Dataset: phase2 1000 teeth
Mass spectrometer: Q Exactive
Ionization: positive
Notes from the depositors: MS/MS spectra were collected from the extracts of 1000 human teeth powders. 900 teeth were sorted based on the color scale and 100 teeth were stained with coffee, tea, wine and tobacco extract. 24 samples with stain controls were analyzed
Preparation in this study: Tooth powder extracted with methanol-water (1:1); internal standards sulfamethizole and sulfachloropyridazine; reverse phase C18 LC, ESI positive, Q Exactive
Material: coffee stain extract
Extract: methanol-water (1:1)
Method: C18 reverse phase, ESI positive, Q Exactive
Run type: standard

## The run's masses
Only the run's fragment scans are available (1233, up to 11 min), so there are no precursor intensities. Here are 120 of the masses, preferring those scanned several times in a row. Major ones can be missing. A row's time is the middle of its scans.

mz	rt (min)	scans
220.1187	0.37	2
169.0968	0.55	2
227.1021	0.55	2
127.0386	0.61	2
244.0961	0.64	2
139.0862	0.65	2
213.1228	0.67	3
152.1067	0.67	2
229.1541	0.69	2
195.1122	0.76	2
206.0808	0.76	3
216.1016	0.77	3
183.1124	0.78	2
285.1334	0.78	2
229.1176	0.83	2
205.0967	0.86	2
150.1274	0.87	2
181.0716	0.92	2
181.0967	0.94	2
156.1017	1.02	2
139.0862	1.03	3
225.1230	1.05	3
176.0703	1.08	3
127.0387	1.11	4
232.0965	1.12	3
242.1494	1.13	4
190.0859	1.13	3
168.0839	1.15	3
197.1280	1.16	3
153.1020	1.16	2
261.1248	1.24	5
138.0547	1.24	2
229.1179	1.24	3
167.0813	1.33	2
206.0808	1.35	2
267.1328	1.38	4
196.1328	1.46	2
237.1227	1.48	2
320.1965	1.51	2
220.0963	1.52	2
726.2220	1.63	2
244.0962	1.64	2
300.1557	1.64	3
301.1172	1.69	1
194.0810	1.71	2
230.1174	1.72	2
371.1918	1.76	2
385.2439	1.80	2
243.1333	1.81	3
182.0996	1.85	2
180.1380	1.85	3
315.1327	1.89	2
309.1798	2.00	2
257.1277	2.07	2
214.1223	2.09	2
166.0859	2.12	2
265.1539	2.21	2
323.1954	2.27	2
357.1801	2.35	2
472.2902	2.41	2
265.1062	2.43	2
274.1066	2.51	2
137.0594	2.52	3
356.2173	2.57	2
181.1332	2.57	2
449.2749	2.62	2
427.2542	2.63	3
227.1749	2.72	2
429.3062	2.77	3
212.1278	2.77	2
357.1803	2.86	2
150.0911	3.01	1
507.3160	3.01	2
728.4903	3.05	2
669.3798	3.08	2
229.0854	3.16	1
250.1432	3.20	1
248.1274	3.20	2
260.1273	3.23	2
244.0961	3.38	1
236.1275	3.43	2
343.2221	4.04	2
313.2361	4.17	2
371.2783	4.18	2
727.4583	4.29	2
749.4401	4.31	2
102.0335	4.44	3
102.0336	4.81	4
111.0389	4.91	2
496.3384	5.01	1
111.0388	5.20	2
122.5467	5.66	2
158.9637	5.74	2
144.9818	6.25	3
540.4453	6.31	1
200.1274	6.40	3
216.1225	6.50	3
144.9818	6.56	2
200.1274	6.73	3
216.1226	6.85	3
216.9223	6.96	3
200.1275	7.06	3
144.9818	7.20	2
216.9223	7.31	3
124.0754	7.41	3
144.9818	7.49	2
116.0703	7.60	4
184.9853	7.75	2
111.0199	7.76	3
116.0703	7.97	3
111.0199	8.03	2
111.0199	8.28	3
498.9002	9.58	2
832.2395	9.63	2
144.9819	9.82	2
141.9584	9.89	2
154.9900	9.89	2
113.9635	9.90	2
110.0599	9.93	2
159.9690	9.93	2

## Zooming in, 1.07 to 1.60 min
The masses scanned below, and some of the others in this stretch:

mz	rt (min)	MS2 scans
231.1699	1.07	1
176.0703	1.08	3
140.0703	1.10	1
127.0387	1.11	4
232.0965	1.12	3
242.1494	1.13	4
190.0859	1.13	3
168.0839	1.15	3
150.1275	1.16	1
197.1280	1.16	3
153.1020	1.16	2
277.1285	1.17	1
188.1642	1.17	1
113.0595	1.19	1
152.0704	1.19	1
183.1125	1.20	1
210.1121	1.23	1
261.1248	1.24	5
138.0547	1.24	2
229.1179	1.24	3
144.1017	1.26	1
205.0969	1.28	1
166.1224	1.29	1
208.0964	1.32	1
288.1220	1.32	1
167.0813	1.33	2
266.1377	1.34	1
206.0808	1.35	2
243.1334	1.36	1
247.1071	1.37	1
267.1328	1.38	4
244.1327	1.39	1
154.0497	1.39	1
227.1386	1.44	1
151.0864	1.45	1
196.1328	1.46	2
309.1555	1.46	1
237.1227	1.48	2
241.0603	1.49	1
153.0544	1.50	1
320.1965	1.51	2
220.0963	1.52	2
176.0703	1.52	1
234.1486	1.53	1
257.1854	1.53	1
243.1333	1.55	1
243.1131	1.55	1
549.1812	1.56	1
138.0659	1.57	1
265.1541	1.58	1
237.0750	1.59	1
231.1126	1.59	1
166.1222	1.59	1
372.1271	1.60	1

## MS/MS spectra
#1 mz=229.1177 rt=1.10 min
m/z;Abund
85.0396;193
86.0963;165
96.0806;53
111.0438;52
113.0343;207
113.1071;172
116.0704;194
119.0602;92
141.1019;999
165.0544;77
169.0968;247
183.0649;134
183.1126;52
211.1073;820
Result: Ion C10H17N2O4+, likely [M+H]+ of C10H16N2O4; structure open. Confidence 0.95. Likely class: Carboxylic acids and derivatives.
Chance of each structure for C10H16N2O4 [M+H]+: CC(C)CC1NC(=O)C(CC(=O)O)NC1=O: 0.17 | 2-(5-butan-2-yl-3,6-dioxopiperazin-2-yl)acetic acid, CCC(C)C1NC(=O)C(CC(=O)O)NC1=O (in silico): 0.04 | none of these: 0.79
Fragment ions: 211.1073: C10H15N2O3+ (H2O lost) | 183.1126: C9H15N2O2+ (CH2O2 lost) | 183.0649: C9H11O4+ (CH6N2 lost) | 169.0968: C8H13N2O2+ (C2H4O2 lost) | 165.0544: C9H9O3+ | 141.1019: C7H13N2O+ (C3H4O3 lost) | 119.0602: C7H7N2+ | 116.0704: C5H10NO2+ | 113.1071: C6H13N2+ | 113.0343: C4H5N2O2+ | 111.0438: C6H7O2+ | 96.0806: C6H10N+ | 86.0963: C5H12N+ | 85.0396: C3H5N2O+

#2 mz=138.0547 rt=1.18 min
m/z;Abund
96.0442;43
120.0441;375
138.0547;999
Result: Ion formula C7H8NO2+; adduct and structure open. Confidence 1.00.
Fragment ions: 138.0547: C7H8NO2+ (precursor) | 120.0441: C7H6NO+ (H2O lost) | 96.0442: C5H6NO+ (C2H2O lost)

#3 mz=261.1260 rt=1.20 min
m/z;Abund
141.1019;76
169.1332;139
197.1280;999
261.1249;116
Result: Ion C11H21N2O3S+, likely [M+H]+ of C11H20N2O3S; structure open. Confidence 0.98.
Fragment ions: 261.1249: C11H21N2O3S+ (precursor) | 197.1280: C10H17N2O2+ (CH4OS lost) | 169.1332: C9H17N2O+ (C2H4O2S lost) | 141.1019: C7H13N2O+

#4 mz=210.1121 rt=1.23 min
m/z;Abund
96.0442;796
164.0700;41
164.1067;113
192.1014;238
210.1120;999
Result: Ion formula C11H16NO3+; adduct and structure open. Confidence 1.00.
Fragment ions: 210.1120: C11H16NO3+ (precursor) | 192.1014: C11H14NO2+ (H2O lost) | 164.1067: C10H14NO+ (CH2O2 lost) | 164.0700: C9H10NO2+ (C2H6O lost) | 96.0442: C5H6NO+

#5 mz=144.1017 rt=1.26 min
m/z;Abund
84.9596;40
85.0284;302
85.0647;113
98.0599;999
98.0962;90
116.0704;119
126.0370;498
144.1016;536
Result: Ion formula C7H14NO2+; adduct and structure open. Confidence 0.99.
Fragment ions: 144.1016: C7H14NO2+ (precursor) | 116.0704: C5H10NO2+ (C2H4 lost) | 98.0962: C6H12N+ (CH2O2 lost) | 98.0599: C5H8NO+ (C2H6O lost) | 85.0647: C5H9O+ (C2H5NO lost) | 85.0284: C4H5O2+ (C3H9N lost)

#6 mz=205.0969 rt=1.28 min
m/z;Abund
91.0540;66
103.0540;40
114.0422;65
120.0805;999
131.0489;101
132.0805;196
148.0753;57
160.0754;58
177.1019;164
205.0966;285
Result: Ion formula C11H13N2O2+; adduct and structure open. Confidence 1.00.
Fragment ions: 205.0966: C11H13N2O2+ (precursor) | 177.1019: C10H13N2O+ (CO lost) | 160.0754: C10H10NO+ (CH3NO lost) | 148.0753: C9H10NO+ (C2H3NO lost) | 132.0805: C9H10N+ (C2H3NO2 lost) | 131.0489: C9H7O+ (C2H6N2O lost) | 120.0805: C8H10N+ (C3H3NO2 lost) | 103.0540: C8H7+ | 91.0540: C7H7+

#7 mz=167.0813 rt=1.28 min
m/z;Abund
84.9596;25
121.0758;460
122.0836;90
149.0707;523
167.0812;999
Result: Ion C8H11N2O2+, likely [M+H]+ of C8H10N2O2; structure open. Confidence 0.95.
Fragment ions: 167.0812: C8H11N2O2+ (precursor) | 149.0707: C8H9N2O+ (H2O lost) | 122.0836: C7H10N2+• | 121.0758: C7H9N2+ (CH2O2 lost)

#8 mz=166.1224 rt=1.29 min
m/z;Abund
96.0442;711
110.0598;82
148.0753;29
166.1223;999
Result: Ion formula C10H16NO+; adduct and structure open. Confidence 0.99.
Fragment ions: 166.1223: C10H16NO+ (precursor) | 110.0598: C6H8NO+ (C4H8 lost) | 96.0442: C5H6NO+ (C5H10 lost)

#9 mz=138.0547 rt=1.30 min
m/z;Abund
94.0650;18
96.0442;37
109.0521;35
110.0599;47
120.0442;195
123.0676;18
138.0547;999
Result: Ion formula C7H8NO2+; adduct and structure open. Confidence 1.00.
Fragment ions: 138.0547: C7H8NO2+ (precursor) | 120.0442: C7H6NO+ (H2O lost) | 110.0599: C6H8NO+ (CO lost) | 109.0521: C6H7NO+• | 96.0442: C5H6NO+ (C2H2O lost) | 94.0650: C6H8N+ (CO2 lost)

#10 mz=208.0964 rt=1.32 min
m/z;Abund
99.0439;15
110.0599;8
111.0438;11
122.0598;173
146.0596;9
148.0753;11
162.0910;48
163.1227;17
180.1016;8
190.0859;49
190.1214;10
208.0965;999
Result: Ion C11H14NO3+, likely [M+H]+ of C11H13NO3; structure open. Confidence 0.75.
Fragment ions: 208.0965: C11H14NO3+ (precursor) | 190.0859: C11H12NO2+ (H2O lost) | 180.1016: C10H14NO2+ (CO lost) | 162.0910: C10H12NO+ (CH2O2 lost) | 148.0753: C9H10NO+ (C2H4O2 lost) | 146.0596: C9H8NO+ (C2H6O2 lost) | 122.0598: C7H8NO+ (C4H6O2 lost) | 111.0438: C6H7O2+ (C5H7NO lost) | 110.0599: C6H8NO+ (C5H6O2 lost) | 99.0439: C5H7O2+

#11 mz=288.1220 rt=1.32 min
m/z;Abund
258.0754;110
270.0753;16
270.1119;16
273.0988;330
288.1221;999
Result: Ion C16H18NO4+, likely [M+H]+ of C16H17NO4; structure open. Confidence 0.87.
Fragment ions: 288.1221: C16H18NO4+ (precursor) | 273.0988: C15H15NO4+• | 270.1119: C16H16NO3+ (H2O lost) | 258.0754: C14H12NO4+ (C2H6 lost)

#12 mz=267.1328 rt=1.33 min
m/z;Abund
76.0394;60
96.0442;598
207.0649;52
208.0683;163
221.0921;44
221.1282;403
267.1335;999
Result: Ion C13H19N2O4+, likely [M+H]+ of C13H18N2O4; structure open. Confidence 0.84.
Fragment ions: 267.1335: C13H19N2O4+ (precursor) | 221.1282: C12H17N2O2+ (CH2O2 lost) | 221.0921: C11H13N2O3+ (C2H6O lost) | 207.0649: C11H11O4+ (C2H8N2 lost) | 96.0442: C5H6NO+ | 76.0394: C2H6NO2+

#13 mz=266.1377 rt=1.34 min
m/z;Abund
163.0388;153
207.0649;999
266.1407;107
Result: Ion formula C14H20NO4+; adduct and structure open. Confidence 0.97.
Fragment ions: 266.1407: C14H20NO4+ (precursor) | 207.0649: C11H11O4+ (C3H9N lost) | 163.0388: C9H7O3+

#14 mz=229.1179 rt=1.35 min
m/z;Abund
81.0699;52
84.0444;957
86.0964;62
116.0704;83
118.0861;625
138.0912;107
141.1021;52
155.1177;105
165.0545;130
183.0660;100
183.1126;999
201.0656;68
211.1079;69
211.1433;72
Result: Level 3: C10H16N2O4 | [M+H]+ | Pyroglutamylvaline or isomer | CC(C)C(NC(=O)C1CCC(=O)N1)C(=O)O.
Fragment ions: 211.1079: C10H15N2O3+ (H2O lost) | 183.1126: C9H15N2O2+ (CH2O2 lost) | 155.1177: C8H15N2O+ (C2H2O3 lost) | 138.0912: C8H12NO+ (C2H5NO3 lost) | 118.0861: C5H12NO2+ | 116.0704: C5H10NO2+ | 86.0964: C5H12N+ | 84.0444: C4H6NO+

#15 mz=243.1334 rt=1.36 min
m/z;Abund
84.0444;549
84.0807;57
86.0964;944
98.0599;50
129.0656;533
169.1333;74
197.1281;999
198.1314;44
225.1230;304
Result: Ion C11H19N2O4+, likely [M+H]+ of C11H18N2O4; structure open. Confidence 0.83. Likely class: Carboxylic acids and derivatives.
Chance of each structure for C11H18N2O4 [M+H]+: 3-(5-butan-2-yl-3,6-dioxopiperazin-2-yl)propanoic acid, CCC(C)C1NC(=O)C(CCC(=O)O)NC1=O: 0.07 | PyroglutamylIsoleucine, CCC(C)C(NC(=O)C1CCC(=O)N1)C(=O)O: 0.06 | Pyroglutamylleucine, CC(C)CC(NC(=O)C1CCC(=O)N1)C(=O)O: 0.05 | none of these: 0.82
Fragment ions: 225.1230: C11H17N2O3+ (H2O lost) | 197.1281: C10H17N2O2+ (CH2O2 lost) | 169.1333: C9H17N2O+ (C2H2O3 lost) | 129.0656: C5H9N2O2+ | 98.0599: C5H8NO+ | 86.0964: C5H12N+ | 84.0807: C5H10N+ | 84.0444: C4H6NO+

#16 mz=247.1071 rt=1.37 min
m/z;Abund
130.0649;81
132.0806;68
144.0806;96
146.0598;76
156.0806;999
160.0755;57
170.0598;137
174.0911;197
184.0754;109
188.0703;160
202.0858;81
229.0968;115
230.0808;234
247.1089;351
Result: Ion C13H15N2O3+, likely [M+H]+ of C13H14N2O3; structure open. Confidence 0.94.
Chance of each structure for C13H14N2O3 [M+H]+: O=C(O)C1Cc2c([nH]c3ccccc23)C(CO)N1: 0.43 | 2-amino-5-(1H-indol-3-yl)-4-oxopentanoic acid, NC(CC(=O)Cc1c[nH]c2ccccc12)C(=O)O: 0.04 | none of these: 0.53
Fragment ions: 247.1089: C13H15N2O3+ (precursor) | 230.0808: C13H12NO3+ (NH3 lost) | 229.0968: C13H13N2O2+ (H2O lost) | 202.0858: C12H12NO2+ (CH3NO lost) | 188.0703: C11H10NO2+ (C2H5NO lost) | 184.0754: C12H10NO+ (CH5NO2 lost) | 174.0911: C11H12NO+ (C2H3NO2 lost) | 170.0598: C11H8NO+ (C2H7NO2 lost) | 160.0755: C10H10NO+ (C3H5NO2 lost) | 156.0806: C11H10N+ (C2H5NO3 lost) | 146.0598: C9H8NO+ | 144.0806: C10H10N+ | 132.0806: C9H10N+ | 130.0649: C9H8N+

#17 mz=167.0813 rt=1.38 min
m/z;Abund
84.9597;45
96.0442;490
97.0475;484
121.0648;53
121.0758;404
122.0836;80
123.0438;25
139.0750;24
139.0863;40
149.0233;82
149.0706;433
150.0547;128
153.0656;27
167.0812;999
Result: Ion C8H11N2O2+, likely [M+H]+ of C8H10N2O2; structure open. Confidence 0.92.
Fragment ions: 167.0812: C8H11N2O2+ (precursor) | 153.0656: C7H9N2O2+ (CH2 lost) | 150.0547: C8H8NO2+ (NH3 lost) | 149.0706: C8H9N2O+ (H2O lost) | 139.0863: C7H11N2O+ (CO lost) | 123.0438: C7H7O2+ (CH4N2 lost) | 122.0836: C7H10N2+• | 121.0758: C7H9N2+ (CH2O2 lost) | 96.0442: C5H6NO+ (C3H5NO lost)

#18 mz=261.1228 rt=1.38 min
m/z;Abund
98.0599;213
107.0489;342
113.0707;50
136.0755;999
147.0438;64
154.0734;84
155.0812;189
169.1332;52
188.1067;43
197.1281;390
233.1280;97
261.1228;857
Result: C14H16N2O3, [M+H]+: cyclo(tyrosyl-prolyl) or an isomer (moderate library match). O=C1C(Cc2ccc(O)cc2)N=C(O)C2CCCN12.
Fragment ions: 261.1228: C14H17N2O3+ (precursor) | 233.1280: C13H17N2O2+ (CO lost) | 188.1067: C12H14NO+ (C2H3NO2 lost) | 155.0812: C7H11N2O2+ | 147.0438: C9H7O2+ | 136.0755: C8H10NO+ | 113.0707: C5H9N2O+ | 107.0489: C7H7O+ | 98.0599: C5H8NO+

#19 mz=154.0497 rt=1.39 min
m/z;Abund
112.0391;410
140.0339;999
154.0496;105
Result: Ion C7H8NO3+, likely [M+H]+ of C7H7NO3; structure open. Confidence 0.99. Likely class: Pyridines and derivatives.
Chance of each structure for C7H7NO3 [M+H]+: methyl 3-hydroxypyridine-2-carboxylate, COC(=O)c1ncccc1O: 0.18 | none of these: 0.82
Fragment ions: 154.0496: C7H8NO3+ (precursor) | 140.0339: C6H6NO3+ (CH2 lost) | 112.0391: C5H6NO2+ (C2H2O lost)

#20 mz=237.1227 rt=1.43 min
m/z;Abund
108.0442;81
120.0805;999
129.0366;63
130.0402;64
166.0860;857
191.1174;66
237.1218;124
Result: Ion C12H17N2O3+, likely [M+H]+ of C12H16N2O3; structure open. Confidence 0.98. Likely class: Carboxylic acids and derivatives.
Chance of each structure for C12H16N2O3 [M+H]+: Ala-phe, CC(N)C(=O)NC(Cc1ccccc1)C(=O)O: 0.30 | none of these: 0.70
Fragment ions: 237.1218: C12H17N2O3+ (precursor) | 191.1174: C11H15N2O+ (CH2O2 lost) | 166.0860: C9H12NO2+ (C3H5NO lost) | 120.0805: C8H10N+ | 108.0442: C6H6NO+

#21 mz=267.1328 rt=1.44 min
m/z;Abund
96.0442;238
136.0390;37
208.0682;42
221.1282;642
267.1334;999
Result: Ion C13H19N2O4+, likely [M+H]+ of C13H18N2O4; structure open. Confidence 0.75.
Chance of each structure for C13H18N2O4 [M+H]+: 4-methyl-2-[(2-pyridin-3-yloxyacetyl)amino]pentanoic acid, CC(C)CC(NC(=O)COc1cccnc1)C(=O)O: 0.24 | none of these: 0.76
Fragment ions: 267.1334: C13H19N2O4+ (precursor) | 221.1282: C12H17N2O2+ (CH2O2 lost) | 136.0390: C7H6NO2+ | 96.0442: C5H6NO+

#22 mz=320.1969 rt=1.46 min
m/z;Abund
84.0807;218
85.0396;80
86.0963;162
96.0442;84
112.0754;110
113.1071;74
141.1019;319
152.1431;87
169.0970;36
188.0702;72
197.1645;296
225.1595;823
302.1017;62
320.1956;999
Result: Ion formula C17H26N3O3+; adduct and structure open. Confidence 0.95.
Fragment ions: 320.1956: C17H26N3O3+ (precursor) | 225.1595: C12H21N2O2+ (C5H5NO lost) | 197.1645: C11H21N2O+ | 188.0702: C11H10NO2+ | 169.0970: C8H13N2O2+ | 152.1431: C10H18N+ | 141.1019: C7H13N2O+ | 113.1071: C6H13N2+ | 112.0754: C6H10NO+ | 96.0442: C5H6NO+ | 86.0963: C5H12N+ | 85.0396: C3H5N2O+ | 84.0807: C5H10N+

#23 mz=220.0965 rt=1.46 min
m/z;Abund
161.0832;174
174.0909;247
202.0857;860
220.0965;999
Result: Ion formula C12H14NO3+; adduct and structure open. Confidence 1.00.
Fragment ions: 220.0965: C12H14NO3+ (precursor) | 202.0857: C12H12NO2+ (H2O lost) | 174.0909: C11H12NO+ (CH2O2 lost) | 161.0832: C10H11NO+•

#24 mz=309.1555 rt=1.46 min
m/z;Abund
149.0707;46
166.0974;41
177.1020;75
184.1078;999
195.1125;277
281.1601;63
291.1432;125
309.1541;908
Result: Tentative composition C14H21N4O4+. Confidence 0.66.
Chance of each structure for C14H20N4O4 [M+H]+: O=C1NCC(=O)N2CCCC2C(=O)NCC(=O)N2CCCC12: 0.34 | O=C1CNC(=O)C2CCCN2C(=O)C2CCCN2C(=O)CN1 (in silico): 0.06 | none of these: 0.60
Fragment ions: 309.1541: C14H21N4O4+ (precursor) | 281.1601: C13H21N4O3+ (CO lost) | 195.1125: C10H15N2O2+ | 184.1078: C8H14N3O2+ | 177.1020: C10H13N2O+ | 166.0974: C8H12N3O+ | 149.0707: C8H9N2O+

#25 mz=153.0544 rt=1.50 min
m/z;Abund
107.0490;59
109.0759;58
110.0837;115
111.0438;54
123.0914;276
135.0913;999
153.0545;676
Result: Ion formula C8H9O3+; adduct and structure open. This scan alone may not settle the call.

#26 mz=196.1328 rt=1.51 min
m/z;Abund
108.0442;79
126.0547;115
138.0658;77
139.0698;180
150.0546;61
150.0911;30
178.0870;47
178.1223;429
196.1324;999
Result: Ion formula C11H18NO2+; adduct and structure open. Confidence 0.99.
Fragment ions: 196.1324: C11H18NO2+ (precursor) | 178.1223: C11H16NO+ (H2O lost) | 150.0911: C9H12NO+ (C2H6O lost) | 126.0547: C6H8NO2+ (C5H10 lost) | 108.0442: C6H6NO+ (C5H12O lost)

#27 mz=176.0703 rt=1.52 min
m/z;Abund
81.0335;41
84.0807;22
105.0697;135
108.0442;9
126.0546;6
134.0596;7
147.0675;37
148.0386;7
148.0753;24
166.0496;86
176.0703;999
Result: Ion formula C10H10NO2+; adduct and structure open. Confidence 0.99.
Fragment ions: 176.0703: C10H10NO2+ (precursor) | 148.0753: C9H10NO+ (CO lost) | 148.0386: C8H6NO2+ (C2H4 lost) | 147.0675: C9H9NO+• | 134.0596: C8H8NO+ (C2H2O lost) | 126.0546: C6H8NO2+ (C4H2 lost) | 108.0442: C6H6NO+ (C4H4O lost) | 105.0697: C8H9+ (C2HNO2 lost) | 81.0335: C5H5O+ (C5H5NO lost)

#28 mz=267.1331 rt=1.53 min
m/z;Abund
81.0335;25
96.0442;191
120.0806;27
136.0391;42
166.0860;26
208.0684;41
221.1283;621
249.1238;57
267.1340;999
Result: Ion C13H19N2O4+, likely [M+H]+ of C13H18N2O4; structure open. Confidence 0.72.
Chance of each structure for C13H18N2O4 [M+H]+: 4-methyl-2-[(2-pyridin-3-yloxyacetyl)amino]pentanoic acid, CC(C)CC(NC(=O)COc1cccnc1)C(=O)O: 0.23 | none of these: 0.77
Fragment ions: 267.1340: C13H19N2O4+ (precursor) | 249.1238: C13H17N2O3+ (H2O lost) | 221.1283: C12H17N2O2+ (CH2O2 lost) | 166.0860: C9H12NO2+ | 136.0391: C7H6NO2+ | 120.0806: C8H10N+ | 96.0442: C5H6NO+ | 81.0335: C5H5O+

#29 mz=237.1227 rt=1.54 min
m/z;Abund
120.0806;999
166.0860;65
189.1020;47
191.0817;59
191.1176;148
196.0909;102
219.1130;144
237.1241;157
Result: Ion C12H17N2O3+, likely [M+H]+ of C12H16N2O3; structure open. Confidence 0.93. Likely class: Carboxylic acids and derivatives.
Chance of each structure for C12H16N2O3 [M+H]+: 2-(ethylcarbamoylamino)-3-phenylpropanoic acid, CCNC(=O)NC(Cc1ccccc1)C(=O)O: 0.14 | Ala-phe, CC(N)C(=O)NC(Cc1ccccc1)C(=O)O: 0.11 | beta-Ala-Phe, NCCC(=O)NC(Cc1ccccc1)C(=O)O: 0.05 | none of these: 0.70
Fragment ions: 237.1241: C12H17N2O3+ (precursor) | 219.1130: C12H15N2O2+ (H2O lost) | 191.1176: C11H15N2O+ (CH2O2 lost) | 191.0817: C10H11N2O2+ (C2H6O lost) | 189.1020: C11H13N2O+ (CH4O2 lost) | 166.0860: C9H12NO2+ (C3H5NO lost) | 120.0806: C8H10N+

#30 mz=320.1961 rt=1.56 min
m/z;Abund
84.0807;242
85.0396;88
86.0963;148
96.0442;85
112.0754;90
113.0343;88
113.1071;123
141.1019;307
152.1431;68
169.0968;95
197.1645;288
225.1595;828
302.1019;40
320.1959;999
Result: Ion formula C17H26N3O3+; adduct and structure open. Confidence 0.95.
Fragment ions: 320.1959: C17H26N3O3+ (precursor) | 225.1595: C12H21N2O2+ (C5H5NO lost) | 197.1645: C11H21N2O+ | 169.0968: C8H13N2O2+ | 152.1431: C10H18N+ | 141.1019: C7H13N2O+ | 113.1071: C6H13N2+ | 113.0343: C4H5N2O2+ | 112.0754: C6H10NO+ | 96.0442: C5H6NO+ | 86.0963: C5H12N+ | 85.0396: C3H5N2O+ | 84.0807: C5H10N+

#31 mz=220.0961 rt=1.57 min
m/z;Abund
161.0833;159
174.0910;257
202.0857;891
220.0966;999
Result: Ion formula C12H14NO3+; adduct and structure open. Confidence 1.00.
Fragment ions: 220.0966: C12H14NO3+ (precursor) | 202.0857: C12H12NO2+ (H2O lost) | 174.0910: C11H12NO+ (CH2O2 lost) | 161.0833: C10H11NO+•

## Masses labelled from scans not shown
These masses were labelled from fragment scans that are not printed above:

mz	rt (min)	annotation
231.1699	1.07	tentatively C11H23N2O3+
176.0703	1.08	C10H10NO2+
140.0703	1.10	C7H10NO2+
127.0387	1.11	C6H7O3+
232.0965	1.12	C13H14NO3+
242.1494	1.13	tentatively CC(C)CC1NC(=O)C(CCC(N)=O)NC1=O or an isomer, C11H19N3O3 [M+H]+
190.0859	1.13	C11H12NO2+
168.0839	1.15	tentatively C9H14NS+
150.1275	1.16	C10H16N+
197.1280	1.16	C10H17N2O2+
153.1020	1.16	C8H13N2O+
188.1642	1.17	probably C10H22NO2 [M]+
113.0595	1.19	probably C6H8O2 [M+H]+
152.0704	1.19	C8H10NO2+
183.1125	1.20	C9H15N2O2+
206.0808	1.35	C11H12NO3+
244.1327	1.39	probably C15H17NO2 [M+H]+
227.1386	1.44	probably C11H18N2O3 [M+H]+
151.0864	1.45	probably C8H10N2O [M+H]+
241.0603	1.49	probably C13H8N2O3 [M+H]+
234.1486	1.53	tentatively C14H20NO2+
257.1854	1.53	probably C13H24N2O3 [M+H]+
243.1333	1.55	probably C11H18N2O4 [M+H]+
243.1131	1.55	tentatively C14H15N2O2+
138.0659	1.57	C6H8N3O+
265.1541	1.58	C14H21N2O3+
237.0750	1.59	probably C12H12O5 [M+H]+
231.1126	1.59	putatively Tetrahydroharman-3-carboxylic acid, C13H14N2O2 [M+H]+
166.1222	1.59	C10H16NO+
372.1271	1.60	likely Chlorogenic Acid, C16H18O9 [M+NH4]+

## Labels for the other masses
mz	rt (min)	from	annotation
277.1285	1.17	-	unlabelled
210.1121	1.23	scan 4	C11H16NO3+
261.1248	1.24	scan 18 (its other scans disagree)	tentatively cyclo(tyrosyl-prolyl) or an isomer, C14H16N2O3 [M+H]+
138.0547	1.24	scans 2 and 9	C7H8NO2+
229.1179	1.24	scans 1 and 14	tentatively Pyroglutamylvaline or an isomer, C10H16N2O4 [M+H]+
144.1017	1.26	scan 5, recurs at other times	C7H14NO2+ (perhaps background, or a peak's tail)
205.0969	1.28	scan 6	C11H13N2O2+
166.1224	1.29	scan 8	C10H16NO+
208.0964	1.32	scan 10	probably C11H13NO3 [M+H]+
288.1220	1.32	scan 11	probably C16H17NO4 [M+H]+
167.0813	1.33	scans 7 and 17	probably C8H10N2O2 [M+H]+
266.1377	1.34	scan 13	C14H20NO4+
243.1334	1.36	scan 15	probably C11H18N2O4 [M+H]+
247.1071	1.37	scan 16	probably C13H14N2O3 [M+H]+
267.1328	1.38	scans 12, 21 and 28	probably C13H18N2O4 [M+H]+
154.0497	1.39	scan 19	probably C7H7NO3 [M+H]+
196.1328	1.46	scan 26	C11H18NO2+
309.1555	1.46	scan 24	tentatively C14H21N4O4+
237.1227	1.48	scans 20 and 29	probably C12H16N2O3 [M+H]+
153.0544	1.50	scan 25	probably C8H9O3+
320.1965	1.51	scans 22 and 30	C17H26N3O3+
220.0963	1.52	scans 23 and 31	C12H14NO3+
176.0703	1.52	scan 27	C10H10NO2+
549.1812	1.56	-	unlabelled